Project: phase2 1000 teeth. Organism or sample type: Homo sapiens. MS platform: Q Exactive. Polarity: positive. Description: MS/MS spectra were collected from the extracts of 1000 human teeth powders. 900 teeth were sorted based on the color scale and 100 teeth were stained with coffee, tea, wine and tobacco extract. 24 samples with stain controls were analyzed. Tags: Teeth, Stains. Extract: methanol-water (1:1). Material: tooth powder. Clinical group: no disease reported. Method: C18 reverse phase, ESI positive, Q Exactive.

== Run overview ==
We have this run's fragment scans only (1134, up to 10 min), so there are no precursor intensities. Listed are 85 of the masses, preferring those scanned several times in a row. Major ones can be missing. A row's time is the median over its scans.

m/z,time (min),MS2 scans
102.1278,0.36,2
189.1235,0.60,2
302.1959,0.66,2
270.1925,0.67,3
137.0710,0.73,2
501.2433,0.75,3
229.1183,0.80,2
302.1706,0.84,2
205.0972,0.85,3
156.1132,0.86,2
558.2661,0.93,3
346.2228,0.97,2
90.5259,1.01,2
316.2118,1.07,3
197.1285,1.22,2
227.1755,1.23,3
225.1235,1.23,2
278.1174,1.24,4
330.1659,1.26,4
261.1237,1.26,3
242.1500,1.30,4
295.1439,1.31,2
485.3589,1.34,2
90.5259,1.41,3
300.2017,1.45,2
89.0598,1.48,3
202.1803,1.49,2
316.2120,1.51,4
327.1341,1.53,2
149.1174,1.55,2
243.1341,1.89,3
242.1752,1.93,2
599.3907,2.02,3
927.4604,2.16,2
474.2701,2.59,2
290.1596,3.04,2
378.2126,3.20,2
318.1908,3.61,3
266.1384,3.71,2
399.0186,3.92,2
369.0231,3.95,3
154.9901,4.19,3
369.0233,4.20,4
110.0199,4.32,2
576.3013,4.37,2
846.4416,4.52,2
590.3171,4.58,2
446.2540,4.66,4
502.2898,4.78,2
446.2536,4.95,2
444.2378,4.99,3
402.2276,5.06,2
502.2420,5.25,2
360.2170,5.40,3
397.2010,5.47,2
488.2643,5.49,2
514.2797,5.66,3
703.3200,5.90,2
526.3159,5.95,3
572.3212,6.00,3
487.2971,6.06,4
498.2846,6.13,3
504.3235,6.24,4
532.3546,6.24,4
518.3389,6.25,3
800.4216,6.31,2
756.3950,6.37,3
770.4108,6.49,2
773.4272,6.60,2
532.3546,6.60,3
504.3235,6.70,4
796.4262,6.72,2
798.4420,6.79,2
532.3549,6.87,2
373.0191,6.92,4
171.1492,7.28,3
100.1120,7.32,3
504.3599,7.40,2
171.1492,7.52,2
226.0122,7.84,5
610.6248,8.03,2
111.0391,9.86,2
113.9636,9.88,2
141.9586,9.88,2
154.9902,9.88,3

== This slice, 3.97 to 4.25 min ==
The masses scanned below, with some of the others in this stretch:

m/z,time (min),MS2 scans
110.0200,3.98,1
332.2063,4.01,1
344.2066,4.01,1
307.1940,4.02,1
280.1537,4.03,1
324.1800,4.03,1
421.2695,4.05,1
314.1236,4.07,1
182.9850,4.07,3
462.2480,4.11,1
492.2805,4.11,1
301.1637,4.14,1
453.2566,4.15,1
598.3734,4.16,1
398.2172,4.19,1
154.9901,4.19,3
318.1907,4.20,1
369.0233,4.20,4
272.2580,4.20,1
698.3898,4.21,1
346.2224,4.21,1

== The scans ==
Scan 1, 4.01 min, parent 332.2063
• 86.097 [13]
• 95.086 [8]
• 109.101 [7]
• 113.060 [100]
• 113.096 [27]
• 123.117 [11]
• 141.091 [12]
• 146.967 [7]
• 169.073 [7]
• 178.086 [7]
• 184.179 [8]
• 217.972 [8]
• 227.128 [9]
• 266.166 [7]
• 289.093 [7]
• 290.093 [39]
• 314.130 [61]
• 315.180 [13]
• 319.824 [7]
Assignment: Ion formula C16H30NO6+; adduct and structure open. A better scan would help confirm this. (p = 0.91)

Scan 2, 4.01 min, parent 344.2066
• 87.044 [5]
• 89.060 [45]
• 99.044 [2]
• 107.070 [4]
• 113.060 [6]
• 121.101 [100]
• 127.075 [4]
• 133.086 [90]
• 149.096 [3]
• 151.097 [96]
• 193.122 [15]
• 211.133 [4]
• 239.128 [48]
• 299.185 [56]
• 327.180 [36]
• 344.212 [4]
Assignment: Likely formula C17H26O6 ([M+NH4]+, ion C17H30NO6+). (p = 0.75)

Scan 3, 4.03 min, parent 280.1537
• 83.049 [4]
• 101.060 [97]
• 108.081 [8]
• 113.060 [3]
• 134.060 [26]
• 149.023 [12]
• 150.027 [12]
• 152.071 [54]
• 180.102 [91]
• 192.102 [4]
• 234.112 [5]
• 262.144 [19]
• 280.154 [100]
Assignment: Fragments: 180.102 C10H14NO2+, 152.071 C8H10NO2+, 134.060 C8H8NO+, 101.060 C5H9O2+. Ion formula C15H22NO4+; adduct and structure open. (p = 0.99)

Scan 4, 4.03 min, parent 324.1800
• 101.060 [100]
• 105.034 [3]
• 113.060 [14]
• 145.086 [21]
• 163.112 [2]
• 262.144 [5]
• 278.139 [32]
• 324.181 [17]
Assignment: Fragments: 278.139 C15H20NO4+, 145.086 C7H13O3+, 101.060 C5H9O2+. Ion formula C17H26NO5+; adduct and structure open. (p = 0.99)

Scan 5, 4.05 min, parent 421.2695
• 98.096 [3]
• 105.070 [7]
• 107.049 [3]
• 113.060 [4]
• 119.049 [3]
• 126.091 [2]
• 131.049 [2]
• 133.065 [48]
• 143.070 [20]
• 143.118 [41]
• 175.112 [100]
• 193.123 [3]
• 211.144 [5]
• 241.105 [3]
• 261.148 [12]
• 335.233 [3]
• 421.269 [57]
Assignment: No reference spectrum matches. Tentative formulas, best first: C23H37N2O5+ 0.85. Top candidate: [M+H]+ of C23H36N2O5. Fragments with one fitting formula: 143.118 C7H15N2O+, 143.070 C7H11O3+, 105.070 C8H9+.

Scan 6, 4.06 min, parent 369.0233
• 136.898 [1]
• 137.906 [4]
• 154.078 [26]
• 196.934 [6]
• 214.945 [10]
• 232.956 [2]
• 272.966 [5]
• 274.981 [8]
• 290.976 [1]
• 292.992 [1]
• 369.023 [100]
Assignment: Reads as inorganic or metal-containing ion. (p = 0.80)

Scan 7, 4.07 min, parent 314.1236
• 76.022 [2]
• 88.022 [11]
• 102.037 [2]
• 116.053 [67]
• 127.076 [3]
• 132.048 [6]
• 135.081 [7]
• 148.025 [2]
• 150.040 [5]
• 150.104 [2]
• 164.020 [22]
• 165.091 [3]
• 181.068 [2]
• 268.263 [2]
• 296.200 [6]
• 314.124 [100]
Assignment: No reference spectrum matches. Tentative formulas, best first: C15H24NO2S2+ 0.73. Top candidate: [M+H]+ of C15H23NO2S2. Assuming C15H24NO2S2+: fragment formulas: 164.020 C5H10NOS2+, 116.053 C5H10NS+.

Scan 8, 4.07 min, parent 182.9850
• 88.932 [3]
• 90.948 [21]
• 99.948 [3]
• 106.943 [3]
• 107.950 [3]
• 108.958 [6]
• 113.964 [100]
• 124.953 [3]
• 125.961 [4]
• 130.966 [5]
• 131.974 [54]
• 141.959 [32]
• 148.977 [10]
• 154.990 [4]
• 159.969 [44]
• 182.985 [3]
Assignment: Probably not a sample metabolite as such: iron adduct ion, FeC5H7N2O2+. (p = 0.91)

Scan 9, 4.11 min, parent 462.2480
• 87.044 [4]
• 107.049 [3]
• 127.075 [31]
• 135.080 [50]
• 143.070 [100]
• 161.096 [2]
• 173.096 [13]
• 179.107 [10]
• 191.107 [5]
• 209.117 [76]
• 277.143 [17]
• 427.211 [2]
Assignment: Likely formula C25H32O7 ([M+NH4]+, ion C25H36NO7+). (p = 0.99).
Candidates for C25H32O7 [M+NH4]+, with the chance of each: C=C(C)C(=O)OCC(O)COc1ccc(C(C)(C)c2ccc(OCC(O)CO)cc2)cc1 (in silico), p=0.23 | not listed, p=0.77

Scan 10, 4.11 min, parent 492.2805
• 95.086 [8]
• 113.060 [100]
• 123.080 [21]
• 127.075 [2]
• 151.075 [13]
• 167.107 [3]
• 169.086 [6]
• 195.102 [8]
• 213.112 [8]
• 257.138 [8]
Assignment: Assigned product ions: 257.138 C13H21O5+, 151.075 C9H11O2+, 123.080 C8H11O+, 113.060 C6H9O2+. Ion C23H42NO10+; neutral C23H38O10, RDBE 5; structure open.

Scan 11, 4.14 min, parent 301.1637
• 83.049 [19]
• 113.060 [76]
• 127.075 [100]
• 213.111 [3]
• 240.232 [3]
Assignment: Likely formula C15H24O6 ([M+H]+, ion C15H25O6+). (p = 0.90).
Candidates for C15H24O6 [M+H]+, with the chance of each: C=C(C)C(=O)OCCOCCOCCOC(=O)C(C)=CC (in silico), p=0.20 | not listed, p=0.80

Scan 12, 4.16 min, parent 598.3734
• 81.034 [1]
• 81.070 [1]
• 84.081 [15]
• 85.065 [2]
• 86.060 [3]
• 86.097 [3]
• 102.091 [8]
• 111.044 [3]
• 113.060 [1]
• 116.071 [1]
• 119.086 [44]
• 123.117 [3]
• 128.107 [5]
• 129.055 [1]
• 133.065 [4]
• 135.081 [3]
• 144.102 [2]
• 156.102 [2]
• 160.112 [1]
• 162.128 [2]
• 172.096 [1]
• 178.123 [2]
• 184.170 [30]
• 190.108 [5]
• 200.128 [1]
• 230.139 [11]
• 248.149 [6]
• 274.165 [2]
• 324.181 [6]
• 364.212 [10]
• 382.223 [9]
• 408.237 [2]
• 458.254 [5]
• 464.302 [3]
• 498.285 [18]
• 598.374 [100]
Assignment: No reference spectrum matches. Tentative formulas, best first: C35H52NO7+ 0.72. Fragments with one fitting formula: 128.107 C7H14NO+, 119.086 C9H11+, 102.091 C5H12NO+, 86.097 C5H12N+, 84.081 C5H10N+. Possible markers: 84.081 (lysine or pipecolate immonium).

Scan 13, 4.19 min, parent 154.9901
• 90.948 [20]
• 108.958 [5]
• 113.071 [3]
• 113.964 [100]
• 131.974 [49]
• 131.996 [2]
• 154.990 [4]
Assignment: Reads as inorganic or metal-containing ion. (p = 0.80)

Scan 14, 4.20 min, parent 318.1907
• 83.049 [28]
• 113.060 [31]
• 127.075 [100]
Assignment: Comes out with scan 11, and together they fit one molecule, C15H24O6, as [M+H]+ there and [M+NH4]+ here. So this ion is probably C15H28NO6+.
Candidates for C15H24O6 [M+NH4]+, with the chance of each: C=C(C)C(=O)OCCOCCOCCOC(=O)C(C)=CC (in silico), p=0.21 | not listed, p=0.79

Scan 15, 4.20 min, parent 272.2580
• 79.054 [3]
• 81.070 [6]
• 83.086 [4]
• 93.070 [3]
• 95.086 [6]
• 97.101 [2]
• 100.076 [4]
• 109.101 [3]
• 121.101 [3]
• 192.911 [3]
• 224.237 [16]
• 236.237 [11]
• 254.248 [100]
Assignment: Likely formula C16H33NO2 ([M+H]+, ion C16H34NO2+). (p = 0.99)

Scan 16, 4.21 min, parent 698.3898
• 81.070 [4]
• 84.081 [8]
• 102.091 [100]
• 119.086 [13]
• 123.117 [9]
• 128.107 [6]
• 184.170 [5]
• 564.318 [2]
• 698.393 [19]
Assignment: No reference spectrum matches. Tentative formulas, best first: C39H56NO10+ 0.57. Fragments with one fitting formula: 128.107 C7H14NO+, 123.117 C9H15+, 119.086 C9H11+, 102.091 C5H12NO+, 84.081 C5H10N+.

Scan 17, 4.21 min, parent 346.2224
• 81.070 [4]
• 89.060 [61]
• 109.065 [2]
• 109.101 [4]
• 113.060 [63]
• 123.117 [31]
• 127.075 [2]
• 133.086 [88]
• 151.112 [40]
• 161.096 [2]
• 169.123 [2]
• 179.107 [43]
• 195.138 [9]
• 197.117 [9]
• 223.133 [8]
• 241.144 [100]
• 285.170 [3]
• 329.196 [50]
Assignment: Fragment formulas: 241.144 C13H21O4+, 133.086 C6H13O3+. Likely formula C17H28O6 ([M+NH4]+, ion C17H32NO6+). (p = 0.81)

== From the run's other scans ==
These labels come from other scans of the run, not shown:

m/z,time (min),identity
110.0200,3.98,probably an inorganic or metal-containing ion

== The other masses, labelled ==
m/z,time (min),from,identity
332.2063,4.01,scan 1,probably C16H30NO6+
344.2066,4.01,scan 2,probably C17H26O6 [M+NH4]+
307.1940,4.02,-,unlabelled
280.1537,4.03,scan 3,C15H22NO4+
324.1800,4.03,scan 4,C17H26NO5+
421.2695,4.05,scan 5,unlabelled
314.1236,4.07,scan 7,unlabelled
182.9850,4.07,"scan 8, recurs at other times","probably an iron adduct ion (perhaps background, or a peak's tail)"
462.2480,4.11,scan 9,probably C25H32O7 [M+NH4]+
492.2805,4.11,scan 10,C23H42NO10+
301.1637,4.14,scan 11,probably C15H24O6 [M+H]+
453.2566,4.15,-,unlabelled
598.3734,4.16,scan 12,unlabelled
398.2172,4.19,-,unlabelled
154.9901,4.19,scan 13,probably an inorganic or metal-containing ion
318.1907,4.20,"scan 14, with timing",probably [M+NH4]+ of the molecule that gives 301.1637 (C15H24O6)
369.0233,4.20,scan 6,probably an inorganic or metal-containing ion
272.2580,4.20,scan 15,probably C16H33NO2 [M+H]+
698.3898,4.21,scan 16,unlabelled
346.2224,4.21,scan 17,probably C17H28O6 [M+NH4]+

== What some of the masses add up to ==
- At 4.14 min, 2 masses probably come from one molecule, C15H24O6: 301.1637 [M+H]+ and 318.1907 [M+NH4]+.